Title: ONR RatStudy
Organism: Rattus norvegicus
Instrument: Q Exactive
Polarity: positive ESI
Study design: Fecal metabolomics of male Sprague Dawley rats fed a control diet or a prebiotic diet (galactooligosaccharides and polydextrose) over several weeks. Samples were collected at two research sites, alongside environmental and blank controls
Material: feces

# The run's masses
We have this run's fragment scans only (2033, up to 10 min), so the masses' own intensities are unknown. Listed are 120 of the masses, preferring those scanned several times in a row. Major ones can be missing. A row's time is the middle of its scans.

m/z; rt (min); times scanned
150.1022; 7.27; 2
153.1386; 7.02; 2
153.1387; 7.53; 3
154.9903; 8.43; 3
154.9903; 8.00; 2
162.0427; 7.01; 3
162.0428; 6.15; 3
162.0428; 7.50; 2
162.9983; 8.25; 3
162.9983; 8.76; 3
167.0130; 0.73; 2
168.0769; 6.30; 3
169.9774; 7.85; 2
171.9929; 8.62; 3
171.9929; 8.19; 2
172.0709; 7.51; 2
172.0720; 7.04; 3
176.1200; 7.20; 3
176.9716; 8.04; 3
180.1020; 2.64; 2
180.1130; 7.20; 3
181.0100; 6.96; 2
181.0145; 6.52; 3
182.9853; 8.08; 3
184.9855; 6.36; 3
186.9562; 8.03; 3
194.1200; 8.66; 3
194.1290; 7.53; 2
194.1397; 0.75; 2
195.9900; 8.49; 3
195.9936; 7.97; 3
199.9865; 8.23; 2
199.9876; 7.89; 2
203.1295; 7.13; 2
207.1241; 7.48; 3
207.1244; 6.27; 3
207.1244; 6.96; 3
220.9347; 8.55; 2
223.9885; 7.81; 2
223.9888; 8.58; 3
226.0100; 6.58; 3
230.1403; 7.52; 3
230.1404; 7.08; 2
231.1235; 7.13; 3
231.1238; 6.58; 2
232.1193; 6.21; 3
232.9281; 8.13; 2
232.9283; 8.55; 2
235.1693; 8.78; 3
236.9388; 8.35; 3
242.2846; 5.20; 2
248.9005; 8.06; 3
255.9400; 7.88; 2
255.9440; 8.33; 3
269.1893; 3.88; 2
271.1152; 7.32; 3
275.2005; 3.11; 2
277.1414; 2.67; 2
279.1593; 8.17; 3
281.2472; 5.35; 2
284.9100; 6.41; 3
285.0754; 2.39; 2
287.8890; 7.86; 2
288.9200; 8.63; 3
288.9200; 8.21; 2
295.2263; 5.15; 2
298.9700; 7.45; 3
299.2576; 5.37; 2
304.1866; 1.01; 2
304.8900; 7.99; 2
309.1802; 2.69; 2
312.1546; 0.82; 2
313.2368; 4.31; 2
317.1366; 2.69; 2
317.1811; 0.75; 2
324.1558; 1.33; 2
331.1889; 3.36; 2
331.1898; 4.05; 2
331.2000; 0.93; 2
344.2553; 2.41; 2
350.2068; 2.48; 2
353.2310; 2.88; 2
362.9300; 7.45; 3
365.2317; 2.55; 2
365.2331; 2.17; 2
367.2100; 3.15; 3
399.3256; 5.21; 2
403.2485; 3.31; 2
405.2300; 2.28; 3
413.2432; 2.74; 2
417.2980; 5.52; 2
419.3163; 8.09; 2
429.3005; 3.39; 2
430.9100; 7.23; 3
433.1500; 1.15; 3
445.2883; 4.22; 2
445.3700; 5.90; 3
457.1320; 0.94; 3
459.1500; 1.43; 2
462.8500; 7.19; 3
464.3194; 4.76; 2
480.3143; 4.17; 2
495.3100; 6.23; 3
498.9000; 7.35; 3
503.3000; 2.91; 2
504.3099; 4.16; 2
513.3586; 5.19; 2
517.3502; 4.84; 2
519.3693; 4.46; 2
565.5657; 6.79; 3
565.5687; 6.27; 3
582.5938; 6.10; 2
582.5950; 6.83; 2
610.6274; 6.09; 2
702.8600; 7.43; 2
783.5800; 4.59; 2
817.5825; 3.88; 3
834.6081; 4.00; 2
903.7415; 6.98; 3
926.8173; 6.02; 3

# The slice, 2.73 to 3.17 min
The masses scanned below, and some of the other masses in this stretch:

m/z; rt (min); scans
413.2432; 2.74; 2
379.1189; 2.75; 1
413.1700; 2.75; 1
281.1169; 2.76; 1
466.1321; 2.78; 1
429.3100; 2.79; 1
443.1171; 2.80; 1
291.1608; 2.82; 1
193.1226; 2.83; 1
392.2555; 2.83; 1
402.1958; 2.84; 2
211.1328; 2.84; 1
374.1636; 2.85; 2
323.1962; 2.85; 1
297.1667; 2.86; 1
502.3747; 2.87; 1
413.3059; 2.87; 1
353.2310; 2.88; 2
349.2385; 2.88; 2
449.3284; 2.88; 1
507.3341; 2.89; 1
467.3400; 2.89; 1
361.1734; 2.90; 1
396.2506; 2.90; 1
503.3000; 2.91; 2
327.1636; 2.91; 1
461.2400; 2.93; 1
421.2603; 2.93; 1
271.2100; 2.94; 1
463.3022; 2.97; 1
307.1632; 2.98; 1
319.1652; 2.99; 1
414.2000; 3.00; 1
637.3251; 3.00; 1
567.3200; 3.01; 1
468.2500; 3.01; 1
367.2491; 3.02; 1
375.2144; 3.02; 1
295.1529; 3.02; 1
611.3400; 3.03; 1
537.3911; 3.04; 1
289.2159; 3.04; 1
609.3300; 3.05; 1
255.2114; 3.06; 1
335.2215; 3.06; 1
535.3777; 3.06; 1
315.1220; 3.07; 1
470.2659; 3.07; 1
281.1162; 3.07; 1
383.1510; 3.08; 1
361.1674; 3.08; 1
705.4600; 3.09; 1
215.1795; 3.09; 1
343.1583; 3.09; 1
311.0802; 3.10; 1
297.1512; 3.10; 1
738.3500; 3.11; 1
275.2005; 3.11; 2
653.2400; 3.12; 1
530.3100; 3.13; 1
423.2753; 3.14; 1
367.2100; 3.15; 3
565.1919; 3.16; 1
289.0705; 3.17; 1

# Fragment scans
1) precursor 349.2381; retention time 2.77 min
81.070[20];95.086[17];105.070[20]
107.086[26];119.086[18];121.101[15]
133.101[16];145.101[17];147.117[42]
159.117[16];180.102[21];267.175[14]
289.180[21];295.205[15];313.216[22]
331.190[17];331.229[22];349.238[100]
Formula only (level 4): ion C21H33O4+; adduct uncertain.
Assigned peaks: m/z 81.070 C6H9+ | m/z 95.086 C7H11+ | m/z 105.070 C8H9+ | m/z 107.086 C8H11+ | m/z 119.086 C9H11+ | m/z 121.101 C9H13+ | m/z 133.101 C10H13+ | m/z 145.101 C11H13+ | m/z 147.117 C11H15+ | m/z 159.117 C12H15+ (loss of C9H18O4) | m/z 267.175 C19H23O+ | m/z 289.180 C18H25O3+ (loss of C3H8O) | m/z 295.205 C21H27O+ (loss of 3 H2O) | m/z 313.216 C21H29O2+ (loss of 2 H2O) | m/z 349.238 precursor

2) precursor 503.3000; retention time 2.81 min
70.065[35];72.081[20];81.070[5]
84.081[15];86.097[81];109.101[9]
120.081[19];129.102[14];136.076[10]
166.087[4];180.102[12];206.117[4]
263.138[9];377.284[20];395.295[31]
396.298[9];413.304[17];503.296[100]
Low-mass fragments fit 120.081 C8H10N+, 109.101 C8H13+, 86.097 C5H12N+, 84.081 C5H10N+, 81.070 C6H9+, 72.081 C4H10N+, 70.065 C4H8N+. Often a marker: 120.081 (phenylalanine immonium), 86.097 (leucine or isoleucine immonium), 84.081 (lysine or pipecolate immonium); isomers are possible.

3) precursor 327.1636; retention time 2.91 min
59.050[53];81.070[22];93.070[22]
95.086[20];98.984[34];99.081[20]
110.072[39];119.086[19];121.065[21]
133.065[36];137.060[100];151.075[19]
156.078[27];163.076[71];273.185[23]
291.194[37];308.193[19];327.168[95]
Low-mass fragments fit 119.086 C9H11+, 95.086 C7H11+, 93.070 C7H9+, 81.070 C6H9+, 59.050 C3H7O+.

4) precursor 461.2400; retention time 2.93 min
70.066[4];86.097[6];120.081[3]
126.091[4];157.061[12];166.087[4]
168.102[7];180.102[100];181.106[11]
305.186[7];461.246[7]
Tentative formulas, best first: C23H33N4O6+, score 0.18. Low-mass fragments fit 157.061 C6H9N2O3+, 86.097 C5H12N+.

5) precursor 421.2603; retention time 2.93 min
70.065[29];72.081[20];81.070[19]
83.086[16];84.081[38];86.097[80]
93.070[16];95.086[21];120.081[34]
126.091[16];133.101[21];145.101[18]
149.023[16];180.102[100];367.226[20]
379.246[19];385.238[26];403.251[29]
Tentative formulas, best first: C25H33N4O2+, score 0.54. If right, neutral C25H32N4O2, [M+H]+. Under C25H33N4O2+: assigned ions: 403.251 C25H31N4O+, 385.238 C25H29N4+, 180.102 C10H14NO2+, 145.101 C11H13+, 133.101 C10H13+, 126.091 C7H12NO+, 120.081 C8H10N+, 95.086 C7H11+, 93.070 C7H9+, 86.097 C5H12N+, 84.081 C5H10N+, 83.086 C6H11+, 81.070 C6H9+, 72.081 C4H10N+, 70.065 C4H8N+. Losses from the precursor: H2O to 403.251, 2 H2O to 385.238.

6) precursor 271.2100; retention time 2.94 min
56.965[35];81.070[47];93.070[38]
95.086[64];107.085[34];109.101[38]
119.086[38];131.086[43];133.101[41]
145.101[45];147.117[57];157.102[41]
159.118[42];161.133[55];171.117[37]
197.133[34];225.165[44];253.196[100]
Low-mass fragments fit 109.101 C8H13+, 95.086 C7H11+, 81.070 C6H9+.

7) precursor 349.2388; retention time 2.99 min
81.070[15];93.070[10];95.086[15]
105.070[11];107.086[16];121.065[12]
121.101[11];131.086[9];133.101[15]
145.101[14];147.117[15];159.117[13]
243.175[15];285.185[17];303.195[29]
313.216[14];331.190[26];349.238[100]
[M+H]+ of C21H32O4; a weak lead is Alfadolone, CC12CC(=O)C3C(CCC4CC(O)CCC43C)C1CCC2C(=O)CO or something close to it. Class: Steroids and steroid derivatives.
Possible structures (probability): 0.46 Alfadolone, CC12CC(=O)C3C(CCC4CC(O)CCC43C)C1CCC2C(=O)CO as [M+H]+ | 0.07 CC(=O)C1CCC2C3CCC4CC(O)C(O)CC4(C)C3C(=O)CC12C as [M+H]+ | 0.06 CC(=O)C1(O)CCC2C3CCC4CC(O)CCC4(C)C3C(=O)CC21C as [M+H]+ | 0.06 CC12CCC(O)CC1CCC1C2C(O)CC2(C)C1CCC2(O)C(=O)CO as [M+H-H2O]+ | 0.35 not listed
Assigned peaks: m/z 81.070 C6H9+ | m/z 93.070 C7H9+ | m/z 95.086 C7H11+ | m/z 105.070 C8H9+ | m/z 107.086 C8H11+ | m/z 121.065 C8H9O+ | m/z 121.101 C9H13+ | m/z 131.086 C10H11+ | m/z 133.101 C10H13+ | m/z 145.101 C11H13+ | m/z 147.117 C11H15+ | m/z 159.117 C12H15+ (loss of C9H18O4) | m/z 243.175 C17H23O+ (loss of C4H10O3) | m/z 285.185 C19H25O2+ | m/z 303.195 C19H27O3+ (loss of C2H6O) | m/z 313.216 C21H29O2+ (loss of 2 H2O) | m/z 349.238 precursor

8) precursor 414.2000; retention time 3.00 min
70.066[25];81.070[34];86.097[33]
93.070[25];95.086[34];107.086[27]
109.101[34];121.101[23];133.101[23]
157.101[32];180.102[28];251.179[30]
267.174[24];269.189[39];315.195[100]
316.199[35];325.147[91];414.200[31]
Low-mass fragments fit 157.101 C12H13+, 133.101 C10H13+, 121.101 C9H13+, 109.101 C8H13+, 107.086 C8H11+, 95.086 C7H11+, 93.070 C7H9+, 86.097 C5H12N+, 81.070 C6H9+, 70.066 C4H8N+. Often a marker: 86.097 (leucine or isoleucine immonium), 70.066 (proline immonium); isomers are possible.

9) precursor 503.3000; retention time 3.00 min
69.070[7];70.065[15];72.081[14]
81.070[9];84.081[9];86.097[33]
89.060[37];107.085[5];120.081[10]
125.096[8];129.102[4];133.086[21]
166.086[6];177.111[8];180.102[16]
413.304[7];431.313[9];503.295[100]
Low-mass fragments fit 120.081 C8H10N+, 107.085 C8H11+, 89.060 C4H9O2+, 86.097 C5H12N+, 84.081 C5H10N+, 81.070 C6H9+, 72.081 C4H10N+, 70.065 C4H8N+, 69.070 C5H9+. Often a marker: 120.081 (phenylalanine immonium), 89.060 (polyethylene glycol unit), 86.097 (leucine or isoleucine immonium); isomers are possible.

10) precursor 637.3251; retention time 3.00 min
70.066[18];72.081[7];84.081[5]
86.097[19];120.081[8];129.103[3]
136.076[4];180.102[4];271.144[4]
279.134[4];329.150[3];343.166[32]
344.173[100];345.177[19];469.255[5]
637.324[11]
Best ion formula, uncertain: C34H45N4O8+. Another ion of the same compound would help confirm this.
Assigned peaks: m/z 70.066 C4H8N+ | m/z 72.081 C4H10N+ | m/z 84.081 C5H10N+ | m/z 86.097 C5H12N+ | m/z 120.081 C8H10N+ | m/z 136.076 C8H10NO+ | m/z 180.102 C10H14NO2+ | m/z 271.144 C16H19N2O2+ | m/z 343.166 C19H23N2O4+ | m/z 344.173 C19H24N2O4+• | m/z 469.255 C23H37N2O8+ (loss of C11H8N2) | m/z 637.324 precursor

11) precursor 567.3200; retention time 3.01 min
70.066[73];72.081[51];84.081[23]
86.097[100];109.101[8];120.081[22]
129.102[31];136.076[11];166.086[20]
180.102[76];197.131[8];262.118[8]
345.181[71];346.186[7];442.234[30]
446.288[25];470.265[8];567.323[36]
Low-mass fragments fit 136.076 C8H10NO+, 120.081 C8H10N+, 109.101 C8H13+, 86.097 C5H12N+, 84.081 C5H10N+, 72.081 C4H10N+, 70.066 C4H8N+. Often a marker: 120.081 (phenylalanine immonium), 86.097 (leucine or isoleucine immonium), 84.081 (lysine or pipecolate immonium); isomers are possible.

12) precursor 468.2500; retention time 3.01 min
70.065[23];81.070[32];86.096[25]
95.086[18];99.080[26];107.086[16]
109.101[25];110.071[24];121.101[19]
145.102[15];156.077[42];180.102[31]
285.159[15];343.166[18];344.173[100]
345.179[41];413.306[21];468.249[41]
Best ion formula, uncertain: C26H34N3O5+. Possibly formed in the source.
Assigned peaks: m/z 70.065 C4H8N+ | m/z 81.070 C6H9+ | m/z 86.096 C5H12N+ | m/z 95.086 C7H11+ | m/z 99.080 C6H11O+ | m/z 107.086 C8H11+ | m/z 109.101 C8H13+ | m/z 110.071 C5H8N3+ | m/z 121.101 C9H13+ | m/z 145.102 C11H13+ | m/z 156.077 C6H10N3O2+ | m/z 180.102 C10H14NO2+ | m/z 285.159 C17H21N2O2+ (loss of C9H13NO3) | m/z 343.166 C19H23N2O4+ (loss of C7H11NO) | m/z 344.173 C19H24N2O4+• | m/z 468.249 precursor

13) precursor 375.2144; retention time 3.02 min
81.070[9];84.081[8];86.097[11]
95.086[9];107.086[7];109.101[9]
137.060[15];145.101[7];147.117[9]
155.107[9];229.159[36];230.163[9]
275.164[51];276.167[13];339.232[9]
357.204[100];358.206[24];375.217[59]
Tentative formulas, best first: C17H31N2O7+, score 0.09. Losses from the precursor: H2O to 357.204. Low-mass fragments fit 147.117 C11H15+, 145.101 C11H13+, 109.101 C8H13+, 107.086 C8H11+, 95.086 C7H11+, 86.097 C5H12N+, 84.081 C5H10N+, 81.070 C6H9+.

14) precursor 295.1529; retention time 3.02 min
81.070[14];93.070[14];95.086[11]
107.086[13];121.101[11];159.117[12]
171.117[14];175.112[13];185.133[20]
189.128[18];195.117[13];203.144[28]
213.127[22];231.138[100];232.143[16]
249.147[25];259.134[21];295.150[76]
Tentative formulas, best first: C16H23O5+, score 0.86. If right, neutral C16H22O5, [M+H]+. Under C16H23O5+: assigned ions: 259.134 C16H19O3+, 231.138 C15H19O2+, 213.127 C15H17O+, 203.144 C14H19O+, 195.117 C15H15+, 189.128 C13H17O+, 185.133 C14H17+, 175.112 C12H15O+, 171.117 C13H15+, 159.117 C12H15+, 121.101 C9H13+, 107.086 C8H11+, 95.086 C7H11+, 93.070 C7H9+, 81.070 C6H9+. Losses from the precursor: CH2O2 to 249.147.

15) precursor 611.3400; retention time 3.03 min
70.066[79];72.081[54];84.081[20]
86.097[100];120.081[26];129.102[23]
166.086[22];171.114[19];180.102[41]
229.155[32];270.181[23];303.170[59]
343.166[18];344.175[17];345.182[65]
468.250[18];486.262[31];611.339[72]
Low-mass fragments fit 120.081 C8H10N+, 86.097 C5H12N+, 84.081 C5H10N+, 72.081 C4H10N+, 70.066 C4H8N+. Often a marker: 120.081 (phenylalanine immonium), 86.097 (leucine or isoleucine immonium), 84.081 (lysine or pipecolate immonium); isomers are possible.

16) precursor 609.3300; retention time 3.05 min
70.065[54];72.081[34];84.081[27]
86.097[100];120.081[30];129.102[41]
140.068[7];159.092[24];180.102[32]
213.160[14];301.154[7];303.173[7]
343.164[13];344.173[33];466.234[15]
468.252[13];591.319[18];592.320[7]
Best ion formula, uncertain: C33H45N4O7+. This scan alone may not settle the call.
Assigned peaks: m/z 70.065 C4H8N+ | m/z 72.081 C4H10N+ | m/z 84.081 C5H10N+ | m/z 86.097 C5H12N+ | m/z 120.081 C8H10N+ | m/z 129.102 C6H13N2O+ | m/z 159.092 C10H11N2+ | m/z 180.102 C10H14NO2+ | m/z 213.160 C11H21N2O2+ | m/z 301.154 C17H21N2O3+ | m/z 343.164 C19H23N2O4+ | m/z 466.234 C26H32N3O5+ (loss of C7H13NO2) | m/z 591.319 C33H43N4O6+ (loss of H2O)

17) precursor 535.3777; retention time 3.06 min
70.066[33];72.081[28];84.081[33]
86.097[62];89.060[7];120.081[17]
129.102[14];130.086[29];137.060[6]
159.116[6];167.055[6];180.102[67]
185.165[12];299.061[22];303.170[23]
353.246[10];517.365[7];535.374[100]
Low-mass fragments fit 159.116 C12H15+, 129.102 C6H13N2O+, 120.081 C8H10N+, 89.060 C4H9O2+, 86.097 C5H12N+, 84.081 C5H10N+, 72.081 C4H10N+, 70.066 C4H8N+. Often a marker: 120.081 (phenylalanine immonium), 86.097 (leucine or isoleucine immonium), 84.081 (lysine or pipecolate immonium); isomers are possible.

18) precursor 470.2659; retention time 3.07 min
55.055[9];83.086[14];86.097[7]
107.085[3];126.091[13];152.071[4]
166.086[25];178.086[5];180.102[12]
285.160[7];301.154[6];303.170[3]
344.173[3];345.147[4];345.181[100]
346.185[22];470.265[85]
Tentative formulas, best first: C26H36N3O5+, score 0.16. Low-mass fragments fit 86.097 C5H12N+, 83.086 C6H11+, 55.055 C4H7+.

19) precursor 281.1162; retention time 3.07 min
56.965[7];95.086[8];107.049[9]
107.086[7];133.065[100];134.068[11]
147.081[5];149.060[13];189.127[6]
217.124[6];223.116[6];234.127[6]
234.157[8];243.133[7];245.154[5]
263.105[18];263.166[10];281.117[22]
Best ion formula, uncertain: C18H17O3+. This scan alone may not settle the call.
Assigned peaks: m/z 95.086 C7H11+ (loss of C11H6O3) | m/z 107.049 C7H7O+ (loss of C11H10O2) | m/z 107.086 C8H11+ (loss of C10H6O3) | m/z 133.065 C9H9O+ (loss of C9H8O2) | m/z 147.081 C10H11O+ (loss of C8H6O2) | m/z 149.060 C9H9O2+ (loss of C9H8O) | m/z 263.105 C18H15O2+ (loss of H2O) | m/z 281.117 precursor

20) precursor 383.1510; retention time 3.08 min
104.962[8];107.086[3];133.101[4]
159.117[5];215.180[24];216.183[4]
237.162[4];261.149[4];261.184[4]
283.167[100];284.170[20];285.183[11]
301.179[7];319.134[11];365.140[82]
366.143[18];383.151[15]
Best ion formula, uncertain: C17H28NaO6S+.
Assigned peaks: m/z 104.962 H2NaO3S+ | m/z 133.101 C10H13+ | m/z 159.117 C12H15+ | m/z 215.180 C16H23+ | m/z 261.149 C16H21O3+ | m/z 285.183 C17H26NaO2+ (loss of H2O4S) | m/z 301.179 C17H26NaO3+ (loss of H2O3S) | m/z 319.134 C16H24NaO3S+ (loss of CH2O2 + H2O) | m/z 365.140 C17H26NaO5S+ (loss of H2O) | m/z 383.151 precursor

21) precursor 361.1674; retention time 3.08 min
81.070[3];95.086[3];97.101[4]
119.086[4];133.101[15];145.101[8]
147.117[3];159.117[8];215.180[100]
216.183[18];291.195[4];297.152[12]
Best ion formula, uncertain: C20H25O6+.
Assigned peaks: m/z 119.086 C9H11+ | m/z 133.101 C10H13+ | m/z 145.101 C11H13+ | m/z 159.117 C12H15+ | m/z 215.180 C16H23+ (loss of C4H2O6)

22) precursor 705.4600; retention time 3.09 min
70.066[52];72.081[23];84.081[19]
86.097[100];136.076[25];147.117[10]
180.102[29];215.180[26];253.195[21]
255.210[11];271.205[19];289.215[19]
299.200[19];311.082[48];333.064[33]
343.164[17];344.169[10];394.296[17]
Tentative formulas, best first: C39H66N2O7P+, score 0.12. Low-mass fragments fit 147.117 C11H15+, 136.076 C8H10NO+, 86.097 C5H12N+, 84.081 C5H10N+, 72.081 C4H10N+, 70.066 C4H8N+. Often a marker: 136.076 (tyrosine immonium), 86.097 (leucine or isoleucine immonium), 84.081 (lysine or pipecolate immonium); isomers are possible.

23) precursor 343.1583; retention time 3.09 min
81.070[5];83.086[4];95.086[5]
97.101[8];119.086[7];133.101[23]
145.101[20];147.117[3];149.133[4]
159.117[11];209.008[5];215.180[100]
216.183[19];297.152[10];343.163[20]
Low-mass fragments fit 159.117 C12H15+, 145.101 C11H13+, 133.101 C10H13+, 119.086 C9H11+, 97.101 C7H13+, 81.070 C6H9+.

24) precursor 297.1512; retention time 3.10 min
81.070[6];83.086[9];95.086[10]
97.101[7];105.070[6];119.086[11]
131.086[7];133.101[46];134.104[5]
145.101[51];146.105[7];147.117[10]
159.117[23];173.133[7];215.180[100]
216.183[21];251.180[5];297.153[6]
Tentative formulas, best first: C16H25O3S+, score 0.10. Low-mass fragments fit 173.133 C13H17+, 159.117 C12H15+, 147.117 C11H15+, 145.101 C11H13+, 133.101 C10H13+, 131.086 C10H11+, 119.086 C9H11+, 105.070 C8H9+, 97.101 C7H13+, 95.086 C7H11+, 83.086 C6H11+, 81.070 C6H9+.

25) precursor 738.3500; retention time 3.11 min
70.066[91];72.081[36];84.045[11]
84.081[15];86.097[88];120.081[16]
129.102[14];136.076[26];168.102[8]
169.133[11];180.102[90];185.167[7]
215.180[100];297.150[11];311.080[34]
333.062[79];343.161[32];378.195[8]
Best ion formula, uncertain: C41H48N5O8+.
Assigned peaks: m/z 70.066 C4H8N+ | m/z 72.081 C4H10N+ | m/z 84.045 C4H6NO+ | m/z 84.081 C5H10N+ | m/z 86.097 C5H12N+ | m/z 120.081 C8H10N+ | m/z 129.102 C6H13N2O+ | m/z 136.076 C8H10NO+ | m/z 168.102 C9H14NO2+ | m/z 169.133 C9H17N2O+ | m/z 180.102 C10H14NO2+ | m/z 215.180 C16H23+ | m/z 297.150 C19H21O3+ | m/z 343.161 C14H23N4O6+ | m/z 378.195 C26H24N3+

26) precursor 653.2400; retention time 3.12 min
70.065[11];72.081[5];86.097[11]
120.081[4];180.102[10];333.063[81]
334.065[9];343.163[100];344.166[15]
Tentative formulas, best first: C26H41N2O17+, score 0.44. Low-mass fragments fit 86.097 C5H12N+, 72.081 C4H10N+, 70.065 C4H8N+.

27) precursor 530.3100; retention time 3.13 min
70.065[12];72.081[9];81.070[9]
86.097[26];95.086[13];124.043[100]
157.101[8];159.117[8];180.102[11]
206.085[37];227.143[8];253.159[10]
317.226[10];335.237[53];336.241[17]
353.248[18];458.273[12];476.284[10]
Tentative formulas, best first: C23H49NO10P+, score 0.58. If right, neutral C23H48NO10P, [M+H]+. Under C23H49NO10P+: peaks explained: 253.159 C18H21O+, 227.143 C16H19O+, 180.102 C10H14NO2+, 159.117 C12H15+, 157.101 C12H13+, 95.086 C7H11+, 86.097 C5H12N+, 81.070 C6H9+, 72.081 C4H10N+, 70.065 C4H8N+.

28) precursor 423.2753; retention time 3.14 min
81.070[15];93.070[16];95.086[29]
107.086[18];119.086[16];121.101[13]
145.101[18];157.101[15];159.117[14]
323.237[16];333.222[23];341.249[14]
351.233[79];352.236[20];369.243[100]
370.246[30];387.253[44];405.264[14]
Tentative formulas, best first: C25H35N4O2+, score 0.23. Losses from the precursor: H2O to 405.264, 2 H2O to 387.253, 3 H2O to 369.243. Low-mass fragments fit 159.117 C12H15+, 157.101 C12H13+, 145.101 C11H13+, 121.101 C9H13+, 119.086 C9H11+, 107.086 C8H11+, 95.086 C7H11+, 93.070 C7H9+, 81.070 C6H9+.

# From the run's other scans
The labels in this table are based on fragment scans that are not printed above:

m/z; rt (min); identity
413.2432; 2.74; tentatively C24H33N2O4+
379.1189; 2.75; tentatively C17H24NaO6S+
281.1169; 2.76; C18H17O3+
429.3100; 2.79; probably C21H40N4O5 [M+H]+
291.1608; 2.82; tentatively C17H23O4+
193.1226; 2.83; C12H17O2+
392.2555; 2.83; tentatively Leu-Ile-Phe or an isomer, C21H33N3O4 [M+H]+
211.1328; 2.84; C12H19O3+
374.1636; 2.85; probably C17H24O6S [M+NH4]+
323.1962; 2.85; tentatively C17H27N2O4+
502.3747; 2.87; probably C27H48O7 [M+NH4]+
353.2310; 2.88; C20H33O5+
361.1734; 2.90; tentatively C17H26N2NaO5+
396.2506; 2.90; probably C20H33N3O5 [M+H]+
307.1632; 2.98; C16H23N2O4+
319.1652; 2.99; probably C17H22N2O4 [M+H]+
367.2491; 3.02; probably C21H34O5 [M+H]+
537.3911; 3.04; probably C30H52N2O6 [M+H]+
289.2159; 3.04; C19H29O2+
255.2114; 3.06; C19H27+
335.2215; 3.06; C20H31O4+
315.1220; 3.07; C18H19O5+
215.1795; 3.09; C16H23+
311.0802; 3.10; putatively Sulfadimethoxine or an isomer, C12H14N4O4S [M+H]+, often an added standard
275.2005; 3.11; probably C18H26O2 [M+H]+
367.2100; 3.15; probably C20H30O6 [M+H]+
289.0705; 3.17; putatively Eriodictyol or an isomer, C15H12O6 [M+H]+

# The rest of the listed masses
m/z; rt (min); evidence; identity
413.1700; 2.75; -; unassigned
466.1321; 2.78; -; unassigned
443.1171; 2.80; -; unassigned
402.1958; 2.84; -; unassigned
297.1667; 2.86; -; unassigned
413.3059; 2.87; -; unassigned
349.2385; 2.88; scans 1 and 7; tentatively Alfadolone or an isomer, C21H32O4 [M+H]+
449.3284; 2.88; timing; probably [M+H-2H2O]+ of the molecule that gives 502.3747 (C27H48O7)
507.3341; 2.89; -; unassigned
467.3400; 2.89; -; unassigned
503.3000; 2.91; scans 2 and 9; unassigned
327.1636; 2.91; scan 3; unassigned
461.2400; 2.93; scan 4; unassigned
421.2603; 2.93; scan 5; unassigned
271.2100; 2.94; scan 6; unassigned
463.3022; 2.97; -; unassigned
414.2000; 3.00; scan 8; unassigned
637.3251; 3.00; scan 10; tentatively C34H45N4O8+
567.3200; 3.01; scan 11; unassigned
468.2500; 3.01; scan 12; tentatively C26H34N3O5+
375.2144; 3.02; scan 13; unassigned
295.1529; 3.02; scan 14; unassigned
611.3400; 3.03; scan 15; unassigned
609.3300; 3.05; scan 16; tentatively C33H45N4O7+
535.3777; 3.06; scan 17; unassigned
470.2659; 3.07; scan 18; unassigned
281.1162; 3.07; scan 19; tentatively C18H17O3+
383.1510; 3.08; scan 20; tentatively C17H28NaO6S+
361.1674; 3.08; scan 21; tentatively C20H25O6+
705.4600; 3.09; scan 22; unassigned
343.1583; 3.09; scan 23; unassigned
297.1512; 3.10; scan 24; unassigned
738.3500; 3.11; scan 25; tentatively C41H48N5O8+
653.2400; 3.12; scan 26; unassigned
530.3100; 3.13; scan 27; unassigned
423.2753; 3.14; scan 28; unassigned
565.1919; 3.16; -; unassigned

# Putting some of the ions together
- At 2.87 min, 2 masses probably come from one molecule, C27H48O7: 502.3747 [M+NH4]+ and 449.3284 [M+H-2H2O]+.